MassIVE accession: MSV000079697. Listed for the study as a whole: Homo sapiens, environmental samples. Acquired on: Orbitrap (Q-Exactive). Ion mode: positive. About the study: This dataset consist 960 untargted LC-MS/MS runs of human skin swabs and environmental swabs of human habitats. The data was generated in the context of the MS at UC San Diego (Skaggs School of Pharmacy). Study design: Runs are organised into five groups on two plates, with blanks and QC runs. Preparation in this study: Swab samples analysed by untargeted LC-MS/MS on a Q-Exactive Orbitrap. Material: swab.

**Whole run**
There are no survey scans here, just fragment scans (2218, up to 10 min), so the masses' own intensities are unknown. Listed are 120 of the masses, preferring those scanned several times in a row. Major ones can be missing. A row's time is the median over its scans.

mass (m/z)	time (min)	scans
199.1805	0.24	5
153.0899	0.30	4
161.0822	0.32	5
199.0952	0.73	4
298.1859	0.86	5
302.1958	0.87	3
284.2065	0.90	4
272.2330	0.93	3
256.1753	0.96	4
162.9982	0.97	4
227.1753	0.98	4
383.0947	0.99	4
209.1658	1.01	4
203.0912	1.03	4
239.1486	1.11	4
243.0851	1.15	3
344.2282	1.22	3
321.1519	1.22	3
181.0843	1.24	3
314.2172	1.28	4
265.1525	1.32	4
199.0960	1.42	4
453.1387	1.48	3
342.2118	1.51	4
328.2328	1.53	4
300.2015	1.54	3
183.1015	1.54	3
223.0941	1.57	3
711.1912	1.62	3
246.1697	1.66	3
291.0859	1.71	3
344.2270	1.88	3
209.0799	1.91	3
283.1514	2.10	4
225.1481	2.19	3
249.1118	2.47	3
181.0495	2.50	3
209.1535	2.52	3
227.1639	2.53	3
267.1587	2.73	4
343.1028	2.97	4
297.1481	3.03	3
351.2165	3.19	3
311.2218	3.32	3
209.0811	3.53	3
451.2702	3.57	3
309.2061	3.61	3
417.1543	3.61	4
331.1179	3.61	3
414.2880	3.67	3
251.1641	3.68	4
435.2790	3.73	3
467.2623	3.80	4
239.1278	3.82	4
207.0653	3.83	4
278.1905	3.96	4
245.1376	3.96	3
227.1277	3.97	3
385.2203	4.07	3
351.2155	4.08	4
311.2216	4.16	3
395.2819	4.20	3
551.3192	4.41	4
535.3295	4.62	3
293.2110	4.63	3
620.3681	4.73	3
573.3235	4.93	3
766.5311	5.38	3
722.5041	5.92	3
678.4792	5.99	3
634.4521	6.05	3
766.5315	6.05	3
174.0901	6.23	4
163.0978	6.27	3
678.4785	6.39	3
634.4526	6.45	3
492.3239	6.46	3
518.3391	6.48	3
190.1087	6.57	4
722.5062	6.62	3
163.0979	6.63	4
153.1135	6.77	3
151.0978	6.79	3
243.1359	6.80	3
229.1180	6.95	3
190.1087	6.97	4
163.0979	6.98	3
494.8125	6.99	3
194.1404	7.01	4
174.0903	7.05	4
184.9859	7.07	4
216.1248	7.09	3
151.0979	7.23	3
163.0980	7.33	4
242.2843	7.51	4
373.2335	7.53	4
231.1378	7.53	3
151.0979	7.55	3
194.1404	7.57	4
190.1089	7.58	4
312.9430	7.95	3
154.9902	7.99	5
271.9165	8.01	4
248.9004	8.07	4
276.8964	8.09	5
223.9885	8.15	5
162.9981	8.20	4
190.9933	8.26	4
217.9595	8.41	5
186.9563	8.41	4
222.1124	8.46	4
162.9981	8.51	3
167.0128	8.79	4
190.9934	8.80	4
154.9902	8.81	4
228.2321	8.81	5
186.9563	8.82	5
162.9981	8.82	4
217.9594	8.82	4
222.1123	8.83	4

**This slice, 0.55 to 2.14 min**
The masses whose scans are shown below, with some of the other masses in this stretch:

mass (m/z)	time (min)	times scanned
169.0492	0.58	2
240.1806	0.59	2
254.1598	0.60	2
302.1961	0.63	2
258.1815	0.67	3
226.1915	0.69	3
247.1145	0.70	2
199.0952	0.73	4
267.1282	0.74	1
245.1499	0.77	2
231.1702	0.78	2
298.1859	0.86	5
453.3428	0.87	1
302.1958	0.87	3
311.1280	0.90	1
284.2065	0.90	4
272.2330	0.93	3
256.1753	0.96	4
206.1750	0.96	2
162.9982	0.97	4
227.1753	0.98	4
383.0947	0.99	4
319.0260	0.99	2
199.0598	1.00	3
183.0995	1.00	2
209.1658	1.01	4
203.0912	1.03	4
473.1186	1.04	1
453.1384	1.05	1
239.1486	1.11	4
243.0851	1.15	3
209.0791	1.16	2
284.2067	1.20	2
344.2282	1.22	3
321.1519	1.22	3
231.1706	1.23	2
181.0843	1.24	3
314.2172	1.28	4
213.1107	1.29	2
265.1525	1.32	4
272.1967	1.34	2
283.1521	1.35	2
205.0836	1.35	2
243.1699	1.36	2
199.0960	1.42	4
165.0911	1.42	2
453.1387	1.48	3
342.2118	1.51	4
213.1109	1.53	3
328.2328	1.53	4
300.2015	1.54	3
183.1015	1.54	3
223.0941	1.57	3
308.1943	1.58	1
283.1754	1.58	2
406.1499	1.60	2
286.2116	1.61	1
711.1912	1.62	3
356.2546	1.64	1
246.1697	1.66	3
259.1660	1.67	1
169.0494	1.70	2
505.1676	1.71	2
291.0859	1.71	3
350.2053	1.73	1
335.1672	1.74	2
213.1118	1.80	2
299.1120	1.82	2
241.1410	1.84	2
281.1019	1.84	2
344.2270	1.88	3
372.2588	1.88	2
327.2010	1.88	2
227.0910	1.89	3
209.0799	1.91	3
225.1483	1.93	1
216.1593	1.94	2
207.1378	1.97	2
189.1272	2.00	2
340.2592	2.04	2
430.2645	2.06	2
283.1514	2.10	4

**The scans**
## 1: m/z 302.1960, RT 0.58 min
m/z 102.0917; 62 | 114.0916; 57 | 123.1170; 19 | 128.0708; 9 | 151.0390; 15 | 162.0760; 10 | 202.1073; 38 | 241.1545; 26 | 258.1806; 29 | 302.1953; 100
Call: Tentative composition C15H28NO5+.
Annotated peaks:
- m/z 102.0917 C5H12NO+
- m/z 114.0916 C6H12NO+ (loss of C9H16O4)
- m/z 123.1170 C9H15+ (loss of C6H13NO5)
- m/z 128.0708 C6H10NO2+ (loss of C9H18O3)
- m/z 151.0390 C8H7O3+
- m/z 162.0760 C6H12NO4+ (loss of C9H16O)
- m/z 202.1073 C9H16NO4+ (loss of C6H12O)
- m/z 302.1953 precursor

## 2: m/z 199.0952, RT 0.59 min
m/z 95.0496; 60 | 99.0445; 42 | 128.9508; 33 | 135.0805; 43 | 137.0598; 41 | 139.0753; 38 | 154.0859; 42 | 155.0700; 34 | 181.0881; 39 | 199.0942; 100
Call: Neutral losses: C2H4O2 to 139.0753. Low-mass fragments fit 99.0445 C5H7O2+, 95.0496 C6H7O+.

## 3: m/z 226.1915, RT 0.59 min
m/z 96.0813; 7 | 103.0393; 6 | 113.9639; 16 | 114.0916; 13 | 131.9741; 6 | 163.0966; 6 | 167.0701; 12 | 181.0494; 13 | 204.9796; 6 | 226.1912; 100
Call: Ion formula C12H24N3O+; adduct and structure open. This scan alone may not settle the call.

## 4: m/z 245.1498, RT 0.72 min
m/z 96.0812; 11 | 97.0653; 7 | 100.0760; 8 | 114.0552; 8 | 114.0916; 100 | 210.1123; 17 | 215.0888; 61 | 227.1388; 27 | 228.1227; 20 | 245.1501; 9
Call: C11H21N2O4+; most likely C11H20N2O4 as [M+H]+. No structure assigned.
Annotated peaks:
- m/z 96.0812 C6H10N+ (loss of C5H11NO4)
- m/z 97.0653 C6H9O+ (loss of C5H12N2O3)
- m/z 100.0760 C5H10NO+ (loss of C6H11NO3)
- m/z 114.0552 C5H8NO2+ (loss of C6H13NO2)
- m/z 114.0916 C6H12NO+ (loss of C5H9NO3)
- m/z 210.1123 C11H16NO3+ (loss of H2O + NH3)
- m/z 227.1388 C11H19N2O3+ (loss of H2O)
- m/z 228.1227 C11H18NO4+ (loss of NH3)
- m/z 245.1501 precursor

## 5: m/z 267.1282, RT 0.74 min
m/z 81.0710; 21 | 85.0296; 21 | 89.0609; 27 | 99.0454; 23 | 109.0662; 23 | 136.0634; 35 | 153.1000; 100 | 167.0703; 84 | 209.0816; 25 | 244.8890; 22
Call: Unknown.

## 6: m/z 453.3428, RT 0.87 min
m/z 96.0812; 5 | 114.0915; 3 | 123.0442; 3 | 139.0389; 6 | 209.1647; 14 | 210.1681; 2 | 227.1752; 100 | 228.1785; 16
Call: Tentative composition C24H45N4O4+.
Annotated peaks:
- m/z 96.0812 C6H10N+
- m/z 139.0389 C7H7O3+
- m/z 209.1647 C12H21N2O+
- m/z 227.1752 C12H23N2O2+

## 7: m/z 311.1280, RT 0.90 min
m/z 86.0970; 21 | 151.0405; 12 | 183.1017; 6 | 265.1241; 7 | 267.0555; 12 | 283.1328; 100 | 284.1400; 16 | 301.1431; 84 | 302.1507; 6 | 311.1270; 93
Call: Neutral losses: CO to 283.1328. Low-mass fragments fit 86.0970 C5H12N+. Often a marker: 86.0970 (leucine or isoleucine immonium); isomers are possible.

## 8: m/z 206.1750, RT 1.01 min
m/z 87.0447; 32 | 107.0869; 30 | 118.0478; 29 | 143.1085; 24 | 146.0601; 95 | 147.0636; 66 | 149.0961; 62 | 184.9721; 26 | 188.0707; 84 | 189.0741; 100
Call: Tentative composition C10H24NO3+. Much of the strong signal is not assigned to this ion.

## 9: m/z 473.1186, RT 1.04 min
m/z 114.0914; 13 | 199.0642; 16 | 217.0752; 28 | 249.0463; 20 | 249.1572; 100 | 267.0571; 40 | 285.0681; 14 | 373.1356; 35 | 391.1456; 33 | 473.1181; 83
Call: Tentative formulas, best first: C14H27N4O10P2+, score 0.13. Low-mass fragments fit 114.0914 C6H12NO+.

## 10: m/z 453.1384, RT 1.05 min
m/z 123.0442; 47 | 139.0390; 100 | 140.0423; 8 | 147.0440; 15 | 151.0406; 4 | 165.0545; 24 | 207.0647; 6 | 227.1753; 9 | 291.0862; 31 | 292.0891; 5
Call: [M+H]+ of C21H24O11; a weak lead is Catechin 7-O-glucopyranoside, OCC1OC(Oc2cc(O)c3c(c2)OC(c2ccc(O)c(O)c2)C(O)C3)C(O)C(O)C1O or something close to it.
Annotated peaks:
- m/z 123.0442 C7H7O2+
- m/z 139.0390 C7H7O3+
- m/z 147.0440 C9H7O2+
- m/z 165.0545 C9H9O3+
- m/z 207.0647 C11H11O4+
- m/z 291.0862 C15H15O6+ (loss of C6H10O5)

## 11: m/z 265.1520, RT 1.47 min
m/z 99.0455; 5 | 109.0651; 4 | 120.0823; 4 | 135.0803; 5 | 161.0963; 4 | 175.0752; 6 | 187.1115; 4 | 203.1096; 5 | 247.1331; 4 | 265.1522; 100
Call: Ion formula C12H22N2NaO3+; adduct and structure open. Another ion of the same compound would help confirm this.

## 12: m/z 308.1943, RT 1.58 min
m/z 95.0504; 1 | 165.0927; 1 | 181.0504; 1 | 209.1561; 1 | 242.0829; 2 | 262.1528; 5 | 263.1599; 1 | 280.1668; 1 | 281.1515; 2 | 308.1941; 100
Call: Ion formula C14H27N3NaO3+; adduct and structure open. Another ion of the same compound would help confirm this.

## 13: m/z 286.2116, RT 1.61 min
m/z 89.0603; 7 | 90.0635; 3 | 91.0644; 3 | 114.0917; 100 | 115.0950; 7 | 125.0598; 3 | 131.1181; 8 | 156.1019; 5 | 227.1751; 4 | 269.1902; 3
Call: C14H28N3O3+; most likely C14H27N3O3 as [M+H]+. No structure assigned.
Annotated peaks:
- m/z 114.0917 C6H12NO+ (loss of C8H16N2O2)
- m/z 131.1181 C6H15N2O+ (loss of C8H13NO2)
- m/z 156.1019 C8H14NO2+ (loss of C6H14N2O)
- m/z 227.1751 C12H23N2O2+ (loss of C2H5NO)
Candidates for C14H27N3O3 [M+H]+, with the chance of each:
- 6-acetamido-N-(4-acetamidobutyl)hexanamide, CC(=O)NCCCCCC(=O)NCCCCNC(C)=O, p=0.41
- not listed, p=0.59

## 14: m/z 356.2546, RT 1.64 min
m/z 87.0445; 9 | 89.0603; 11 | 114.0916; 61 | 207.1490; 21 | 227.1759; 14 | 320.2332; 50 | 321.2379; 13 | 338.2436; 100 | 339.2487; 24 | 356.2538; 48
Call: C18H34N3O4+; most likely C18H33N3O4 as [M+H]+. No structure assigned.
Annotated peaks:
- m/z 87.0445 C4H7O2+
- m/z 114.0916 C6H12NO+
- m/z 207.1490 C12H19N2O+ (loss of C6H15NO3)
- m/z 227.1759 C12H23N2O2+ (loss of C6H11NO2)
- m/z 320.2332 C18H30N3O2+ (loss of 2 H2O)
- m/z 338.2436 C18H32N3O3+ (loss of H2O)
- m/z 356.2538 precursor

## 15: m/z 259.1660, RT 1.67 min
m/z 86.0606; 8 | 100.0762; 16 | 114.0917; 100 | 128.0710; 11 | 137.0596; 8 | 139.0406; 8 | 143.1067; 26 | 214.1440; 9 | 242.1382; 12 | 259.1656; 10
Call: Tentative composition C12H23N2O4+.
Annotated peaks:
- m/z 86.0606 C4H8NO+ (loss of C8H15NO3)
- m/z 100.0762 C5H10NO+ (loss of C7H13NO3)
- m/z 114.0917 C6H12NO+ (loss of C6H11NO3)
- m/z 128.0710 C6H10NO2+ (loss of C6H13NO2)
- m/z 137.0596 C8H9O2+
- m/z 143.1067 C8H15O2+ (loss of C4H8N2O2)
- m/z 214.1440 C11H20NO3+ (loss of CH3NO)
- m/z 242.1382 C12H20NO4+ (loss of NH3)
- m/z 259.1656 precursor

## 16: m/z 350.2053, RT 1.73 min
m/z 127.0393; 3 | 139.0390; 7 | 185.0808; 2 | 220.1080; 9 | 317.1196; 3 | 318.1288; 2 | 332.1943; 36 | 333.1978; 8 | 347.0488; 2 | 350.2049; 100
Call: [M+Na]+ of C16H29N3O4; a weak lead is Leu-Val-Pro, CC(C)CC(N)C(=O)NC(C(=O)N1CCCC1C(=O)O)C(C)C or something close to it. Another ion of the same compound would help confirm this.
Annotated peaks:
- m/z 127.0393 C6H7O3+
- m/z 139.0390 C7H7O3+
- m/z 185.0808 C9H13O4+ (loss of C7H16N3Na)
- m/z 332.1943 C16H27N3NaO3+ (loss of H2O)
- m/z 350.2049 precursor

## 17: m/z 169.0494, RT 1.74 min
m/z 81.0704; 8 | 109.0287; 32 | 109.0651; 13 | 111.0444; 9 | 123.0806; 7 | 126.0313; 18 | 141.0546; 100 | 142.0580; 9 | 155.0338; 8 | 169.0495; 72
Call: Ion formula C8H9O4+; adduct and structure open.
Annotated peaks:
- m/z 81.0704 C6H9+ (loss of C2O4)
- m/z 109.0287 C6H5O2+ (loss of C2H4O2)
- m/z 111.0444 C6H7O2+ (loss of C2H2O2)
- m/z 126.0313 C6H6O3+•
- m/z 141.0546 C7H9O3+ (loss of CO)
- m/z 155.0338 C7H7O4+ (loss of CH2)
- m/z 169.0495 precursor

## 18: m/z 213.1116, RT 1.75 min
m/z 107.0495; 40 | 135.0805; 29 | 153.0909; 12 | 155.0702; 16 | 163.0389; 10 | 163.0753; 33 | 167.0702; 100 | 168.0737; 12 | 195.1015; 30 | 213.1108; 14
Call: Ion formula C11H17O4+; adduct and structure open.
Annotated peaks:
- m/z 107.0495 C7H7O+ (loss of C4H10O3)
- m/z 153.0909 C9H13O2+ (loss of C2H4O2)
- m/z 155.0702 C8H11O3+ (loss of C3H6O)
- m/z 163.0753 C10H11O2+
- m/z 167.0702 C9H11O3+ (loss of C2H6O)
- m/z 195.1015 C11H15O3+ (loss of H2O)
- m/z 213.1108 precursor

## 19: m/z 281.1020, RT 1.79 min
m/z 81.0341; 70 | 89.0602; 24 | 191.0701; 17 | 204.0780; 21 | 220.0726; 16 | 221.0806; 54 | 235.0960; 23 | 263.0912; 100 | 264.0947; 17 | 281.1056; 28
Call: Ion formula C14H17O6+; adduct and structure open.
Annotated peaks:
- m/z 81.0341 C5H5O+
- m/z 89.0602 C4H9O2+ (loss of C10H8O4)
- m/z 191.0701 C11H11O3+ (loss of C3H6O3)
- m/z 204.0780 C12H12O3+•
- m/z 220.0726 C12H12O4+•
- m/z 221.0806 C12H13O4+ (loss of C2H4O2)
- m/z 235.0960 C13H15O4+ (loss of CH2O2)
- m/z 263.0912 C14H15O5+ (loss of H2O)
- m/z 281.1056 precursor

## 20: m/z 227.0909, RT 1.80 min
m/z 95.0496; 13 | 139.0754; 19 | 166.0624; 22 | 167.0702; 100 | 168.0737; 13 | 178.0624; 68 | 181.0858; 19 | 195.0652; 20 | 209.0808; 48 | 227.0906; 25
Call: Ion formula C11H15O5+; adduct and structure open. Possibly formed in the source.
Annotated peaks:
- m/z 95.0496 C6H7O+ (loss of C5H8O4)
- m/z 139.0754 C8H11O2+ (loss of C3H4O3)
- m/z 166.0624 C9H10O3+•
- m/z 167.0702 C9H11O3+ (loss of C2H4O2)
- m/z 178.0624 C10H10O3+•
- m/z 181.0858 C10H13O3+ (loss of CH2O2)
- m/z 195.0652 C10H11O4+ (loss of CH4O)
- m/z 209.0808 C11H13O4+ (loss of H2O)
- m/z 227.0906 precursor

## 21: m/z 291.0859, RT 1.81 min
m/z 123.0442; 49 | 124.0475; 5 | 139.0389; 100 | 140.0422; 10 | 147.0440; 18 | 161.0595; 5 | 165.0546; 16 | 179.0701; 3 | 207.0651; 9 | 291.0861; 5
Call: [M+H]+, C15H14O6, Oc1cc(O)c2c(c1)OC(c1ccc(O)c(O)c1)C(O)C2, epicatechin [level 2] The spectrum does not separate it from 3`,4,4`,5,7-Pentahydroxyflavan (Oc1cc(O)c2c(c1)OC(c1ccc(O)c(O)c1)CC2O).
Annotated peaks:
- m/z 123.0442 C7H7O2+ (loss of C8H8O4)
- m/z 139.0389 C7H7O3+ (loss of C8H8O3)
- m/z 147.0440 C9H7O2+ (loss of C6H8O4)
- m/z 161.0595 C10H9O2+ (loss of C5H6O4)
- m/z 165.0546 C9H9O3+ (loss of C6H6O3)
- m/z 179.0701 C10H11O3+ (loss of C5H4O3)
- m/z 207.0651 C11H11O4+ (loss of C4H4O2)
- m/z 291.0861 precursor

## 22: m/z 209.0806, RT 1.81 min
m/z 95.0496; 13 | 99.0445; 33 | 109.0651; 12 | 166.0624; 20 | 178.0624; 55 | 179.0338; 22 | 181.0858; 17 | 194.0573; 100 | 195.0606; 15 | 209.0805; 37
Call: Ion formula C11H13O4+; adduct and structure open. Possibly formed in the source.
Annotated peaks:
- m/z 95.0496 C6H7O+ (loss of C5H6O3)
- m/z 99.0445 C5H7O2+ (loss of C6H6O2)
- m/z 109.0651 C7H9O+ (loss of C4H4O3)
- m/z 166.0624 C9H10O3+•
- m/z 178.0624 C10H10O3+•
- m/z 179.0338 C9H7O4+ (loss of C2H6)
- m/z 181.0858 C10H13O3+ (loss of CO)
- m/z 194.0573 C10H10O4+•
- m/z 209.0805 precursor

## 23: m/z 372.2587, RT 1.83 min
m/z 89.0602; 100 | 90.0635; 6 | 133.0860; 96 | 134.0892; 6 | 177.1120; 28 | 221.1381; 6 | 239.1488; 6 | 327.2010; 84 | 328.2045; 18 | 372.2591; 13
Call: C16H38NO8+; most likely C16H34O8 as [M+NH4]+. No structure assigned. Likely class: Organooxygen compounds.
Annotated peaks:
- m/z 89.0602 C4H9O2+
- m/z 177.1120 C8H17O4+
- m/z 239.1488 C10H23O6+ (loss of C6H15NO2)
- m/z 327.2010 C14H31O8+ (loss of C2H7N)
- m/z 372.2591 precursor
Candidates for C16H34O8 [M+NH4]+, with the chance of each:
- CCOCCOCCOCCOCCOCCOCCOCCO, p=0.20
- not listed, p=0.80

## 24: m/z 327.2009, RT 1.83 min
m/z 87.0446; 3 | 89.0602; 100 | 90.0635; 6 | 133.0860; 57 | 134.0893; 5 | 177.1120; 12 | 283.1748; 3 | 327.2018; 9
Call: Ion formula C14H31O8+; adduct and structure open. Likely class: Organooxygen compounds.
Annotated peaks:
- m/z 89.0602 C4H9O2+
- m/z 177.1120 C8H17O4+ (loss of C6H14O4)
- m/z 327.2018 precursor

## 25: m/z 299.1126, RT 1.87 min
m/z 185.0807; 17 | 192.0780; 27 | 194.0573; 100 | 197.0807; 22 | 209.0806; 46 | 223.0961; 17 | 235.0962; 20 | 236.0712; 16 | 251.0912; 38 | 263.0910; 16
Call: C14H19O7+; most likely C14H18O7 as [M+H]+. No structure assigned.
Annotated peaks:
- m/z 185.0807 C9H13O4+ (loss of C5H6O3)
- m/z 192.0780 C11H12O3+•
- m/z 194.0573 C10H10O4+•
- m/z 197.0807 C10H13O4+ (loss of C4H6O3)
- m/z 209.0806 C11H13O4+ (loss of C3H6O3)
- m/z 223.0961 C12H15O4+ (loss of C2H4O3)
- m/z 235.0962 C13H15O4+ (loss of CH2O2 + H2O)
- m/z 251.0912 C13H15O5+ (loss of CH4O2)
- m/z 263.0910 C14H15O5+ (loss of 2 H2O)

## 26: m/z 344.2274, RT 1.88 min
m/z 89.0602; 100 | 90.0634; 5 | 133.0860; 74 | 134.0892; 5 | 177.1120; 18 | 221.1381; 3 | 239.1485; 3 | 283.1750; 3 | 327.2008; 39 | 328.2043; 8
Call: Best structure, with high confidence: heptaethylene glycol, OCCOCCOCCOCCOCCOCCOCCO (C14H30O8, [M+NH4]+). Likely class: Organooxygen compounds.
Annotated peaks:
- m/z 89.0602 C4H9O2+
- m/z 177.1120 C8H17O4+
- m/z 327.2008 C14H31O8+ (loss of NH3)
Candidates for C14H30O8 [M+NH4]+, with the chance of each:
- heptaethylene glycol, OCCOCCOCCOCCOCCOCCOCCO, p=0.96
- not listed, p=0.04

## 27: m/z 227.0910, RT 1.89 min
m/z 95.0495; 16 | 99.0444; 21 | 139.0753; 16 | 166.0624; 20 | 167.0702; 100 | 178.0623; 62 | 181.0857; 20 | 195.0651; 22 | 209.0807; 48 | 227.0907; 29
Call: Ion formula C11H15O5+; adduct and structure open. Possibly formed in the source.
Annotated peaks:
- m/z 95.0495 C6H7O+ (loss of C5H8O4)
- m/z 99.0444 C5H7O2+ (loss of C6H8O3)
- m/z 139.0753 C8H11O2+ (loss of C3H4O3)
- m/z 166.0624 C9H10O3+•
- m/z 167.0702 C9H11O3+ (loss of C2H4O2)
- m/z 178.0623 C10H10O3+•
- m/z 181.0857 C10H13O3+ (loss of CH2O2)
- m/z 195.0651 C10H11O4+ (loss of CH4O)
- m/z 209.0807 C11H13O4+ (loss of H2O)
- m/z 227.0907 precursor

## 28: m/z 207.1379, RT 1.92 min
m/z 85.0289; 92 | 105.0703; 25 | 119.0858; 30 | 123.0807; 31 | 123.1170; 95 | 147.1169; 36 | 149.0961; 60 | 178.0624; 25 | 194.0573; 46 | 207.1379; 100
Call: Ion formula C13H19O2+; adduct and structure open.
Annotated peaks:
- m/z 85.0289 C4H5O2+ (loss of C9H14)
- m/z 105.0703 C8H9+ (loss of C5H10O2)
- m/z 119.0858 C9H11+ (loss of C4H8O2)
- m/z 123.0807 C8H11O+ (loss of C5H8O)
- m/z 123.1170 C9H15+ (loss of C4H4O2)
- m/z 147.1169 C11H15+ (loss of C2H4O2)
- m/z 149.0961 C10H13O+ (loss of C3H6O)
- m/z 207.1379 precursor

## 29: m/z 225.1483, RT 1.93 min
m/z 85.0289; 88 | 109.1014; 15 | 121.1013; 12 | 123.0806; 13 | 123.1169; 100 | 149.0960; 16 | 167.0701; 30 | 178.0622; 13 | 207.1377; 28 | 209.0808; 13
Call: Ion formula C13H21O3+; adduct and structure open.
Annotated peaks:
- m/z 85.0289 C4H5O2+ (loss of C9H16O)
- m/z 109.1014 C8H13+ (loss of C5H8O3)
- m/z 121.1013 C9H13+ (loss of C4H8O3)
- m/z 123.0806 C8H11O+ (loss of C5H10O2)
- m/z 123.1169 C9H15+ (loss of C4H6O3)
- m/z 149.0960 C10H13O+ (loss of C3H8O2)
- m/z 167.0701 C9H11O3+ (loss of C4H10)
- m/z 207.1377 C13H19O2+ (loss of H2O)

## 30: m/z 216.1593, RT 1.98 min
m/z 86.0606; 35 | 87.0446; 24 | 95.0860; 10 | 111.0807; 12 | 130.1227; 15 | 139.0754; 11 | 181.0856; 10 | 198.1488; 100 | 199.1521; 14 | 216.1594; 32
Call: C11H22NO3+; most likely C11H21NO3 as [M+H]+. No structure assigned.
Annotated peaks:
- m/z 86.0606 C4H8NO+ (loss of C7H14O2)
- m/z 87.0446 C4H7O2+ (loss of C7H15NO)
- m/z 95.0860 C7H11+ (loss of C4H11NO3)
- m/z 111.0807 C7H11O+ (loss of C4H11NO2)
- m/z 130.1227 C7H16NO+ (loss of C4H6O2)
- m/z 139.0754 C8H11O2+
- m/z 198.1488 C11H20NO2+ (loss of H2O)
- m/z 216.1594 precursor

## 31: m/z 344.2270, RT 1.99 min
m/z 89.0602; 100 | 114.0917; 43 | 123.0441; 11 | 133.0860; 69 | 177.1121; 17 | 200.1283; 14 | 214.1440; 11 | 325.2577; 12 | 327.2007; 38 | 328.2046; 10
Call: Ion formula C14H34NO8+; adduct and structure open.
Annotated peaks:
- m/z 89.0602 C4H9O2+
- m/z 123.0441 C7H7O2+
- m/z 177.1121 C8H17O4+
- m/z 214.1440 C11H20NO3+
- m/z 327.2007 C14H31O8+ (loss of NH3)

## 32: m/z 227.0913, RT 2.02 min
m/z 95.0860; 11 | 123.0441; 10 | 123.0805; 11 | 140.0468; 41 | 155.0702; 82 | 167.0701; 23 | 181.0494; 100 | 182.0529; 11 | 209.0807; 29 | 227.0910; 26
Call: Ion formula C11H15O5+; adduct and structure open. Likely class: Organooxygen compounds.
Annotated peaks:
- m/z 95.0860 C7H11+ (loss of C4H4O5)
- m/z 123.0441 C7H7O2+ (loss of C4H8O3)
- m/z 123.0805 C8H11O+ (loss of C3H4O4)
- m/z 140.0468 C7H8O3+•
- m/z 155.0702 C8H11O3+ (loss of C3H4O2)
- m/z 167.0701 C9H11O3+ (loss of C2H4O2)
- m/z 181.0494 C9H9O4+ (loss of C2H6O)
- m/z 209.0807 C11H13O4+ (loss of H2O)
- m/z 227.0910 precursor

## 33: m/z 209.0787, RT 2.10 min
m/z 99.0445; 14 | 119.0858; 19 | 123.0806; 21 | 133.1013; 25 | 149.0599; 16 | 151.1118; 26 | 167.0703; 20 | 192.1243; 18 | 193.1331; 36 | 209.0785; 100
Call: Low-mass fragments fit 123.0806 C8H11O+, 99.0445 C5H7O2+.

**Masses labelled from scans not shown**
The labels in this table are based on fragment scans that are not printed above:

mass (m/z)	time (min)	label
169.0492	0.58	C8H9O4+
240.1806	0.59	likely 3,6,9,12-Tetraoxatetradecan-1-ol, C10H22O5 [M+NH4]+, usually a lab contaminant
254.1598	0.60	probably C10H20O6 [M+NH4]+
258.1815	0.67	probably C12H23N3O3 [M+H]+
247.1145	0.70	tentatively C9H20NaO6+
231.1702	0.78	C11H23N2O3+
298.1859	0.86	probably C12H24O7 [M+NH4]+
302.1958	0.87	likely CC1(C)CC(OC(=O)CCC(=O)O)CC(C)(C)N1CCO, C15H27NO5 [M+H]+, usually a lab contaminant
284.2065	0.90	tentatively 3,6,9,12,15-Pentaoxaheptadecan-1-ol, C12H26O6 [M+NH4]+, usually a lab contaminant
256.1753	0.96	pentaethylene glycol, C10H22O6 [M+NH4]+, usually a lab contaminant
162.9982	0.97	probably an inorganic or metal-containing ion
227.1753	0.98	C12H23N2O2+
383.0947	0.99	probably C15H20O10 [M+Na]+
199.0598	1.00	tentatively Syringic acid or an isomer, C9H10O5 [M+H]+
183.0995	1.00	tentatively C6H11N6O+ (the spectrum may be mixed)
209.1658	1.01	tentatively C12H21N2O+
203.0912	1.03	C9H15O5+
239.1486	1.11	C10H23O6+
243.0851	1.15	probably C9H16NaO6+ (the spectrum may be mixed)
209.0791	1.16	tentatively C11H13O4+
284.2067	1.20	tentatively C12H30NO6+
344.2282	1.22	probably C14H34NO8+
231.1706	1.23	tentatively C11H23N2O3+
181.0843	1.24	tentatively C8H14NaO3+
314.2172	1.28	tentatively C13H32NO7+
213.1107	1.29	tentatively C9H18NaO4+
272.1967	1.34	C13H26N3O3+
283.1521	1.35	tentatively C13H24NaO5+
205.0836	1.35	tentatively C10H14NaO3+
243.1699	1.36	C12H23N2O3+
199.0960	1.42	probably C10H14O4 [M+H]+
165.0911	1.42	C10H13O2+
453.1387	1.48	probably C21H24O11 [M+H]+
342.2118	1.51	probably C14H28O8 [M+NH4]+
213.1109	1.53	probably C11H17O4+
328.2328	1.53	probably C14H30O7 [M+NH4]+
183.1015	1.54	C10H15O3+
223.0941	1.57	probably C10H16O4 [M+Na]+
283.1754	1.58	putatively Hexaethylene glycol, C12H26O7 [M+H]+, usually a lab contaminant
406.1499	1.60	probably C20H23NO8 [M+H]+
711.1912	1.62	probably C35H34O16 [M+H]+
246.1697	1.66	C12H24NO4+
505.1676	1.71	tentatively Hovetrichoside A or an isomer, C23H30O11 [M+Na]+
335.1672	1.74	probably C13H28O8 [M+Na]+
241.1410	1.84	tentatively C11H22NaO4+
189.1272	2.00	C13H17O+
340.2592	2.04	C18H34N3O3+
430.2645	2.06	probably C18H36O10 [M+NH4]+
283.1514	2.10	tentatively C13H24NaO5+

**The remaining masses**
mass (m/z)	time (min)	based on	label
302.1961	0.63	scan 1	tentatively C15H28NO5+
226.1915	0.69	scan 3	probably C12H24N3O+
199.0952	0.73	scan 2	no label
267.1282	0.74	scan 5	no label
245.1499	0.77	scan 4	probably C11H20N2O4 [M+H]+
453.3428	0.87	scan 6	tentatively C24H45N4O4+
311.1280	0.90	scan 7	no label
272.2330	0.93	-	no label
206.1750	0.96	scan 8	tentatively C10H24NO3+ (the spectrum may be mixed)
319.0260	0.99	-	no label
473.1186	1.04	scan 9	no label
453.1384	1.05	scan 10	tentatively Catechin 7-O-glucopyranoside or an isomer, C21H24O11 [M+H]+
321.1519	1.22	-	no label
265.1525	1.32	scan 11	probably C12H22N2NaO3+
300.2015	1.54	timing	probably [M+NH4]+ of the molecule that gives 283.1754 (putatively Hexaethylene glycol), usually a lab contaminant
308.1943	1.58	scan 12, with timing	probably [M+Na]+ of the molecule that gives 286.2116 (C14H27N3O3)
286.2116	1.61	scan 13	probably C14H27N3O3 [M+H]+
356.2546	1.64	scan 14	probably C18H33N3O4 [M+H]+
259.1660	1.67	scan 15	tentatively C12H23N2O4+
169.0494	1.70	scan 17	C8H9O4+
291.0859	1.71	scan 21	putatively epicatechin or an isomer, C15H14O6 [M+H]+
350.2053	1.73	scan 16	tentatively Leu-Val-Pro or an isomer, C16H29N3O4 [M+Na]+
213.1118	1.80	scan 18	C11H17O4+
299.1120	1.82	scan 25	probably C14H18O7 [M+H]+
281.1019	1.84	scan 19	C14H17O6+
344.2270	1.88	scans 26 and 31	heptaethylene glycol, C14H30O8 [M+NH4]+, usually a lab contaminant
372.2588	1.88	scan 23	probably C16H34O8 [M+NH4]+, in a PEG-type series, so probably a contaminant
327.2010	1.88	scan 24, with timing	probably [M+H]+ of the molecule that gives 344.2270 (heptaethylene glycol), usually a lab contaminant
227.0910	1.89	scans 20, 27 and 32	C11H15O5+
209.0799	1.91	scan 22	C11H13O4+
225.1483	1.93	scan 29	C13H21O3+
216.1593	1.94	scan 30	probably C11H21NO3 [M+H]+
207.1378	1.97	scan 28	C13H19O2+

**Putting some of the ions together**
- At 1.58 min, 2 masses probably come from one molecule, putatively Hexaethylene glycol (C12H26O7), usually a lab contaminant: 283.1754 [M+H]+ and 300.2015 [M+NH4]+.
- At 1.61 min, 2 masses probably come from one molecule, C14H27N3O3: 286.2116 [M+H]+ and 308.1943 [M+Na]+.
- At 1.88 min, 2 masses probably come from one molecule, heptaethylene glycol (C14H30O8), usually a lab contaminant: 344.2270 [M+NH4]+ and 327.2010 [M+H]+.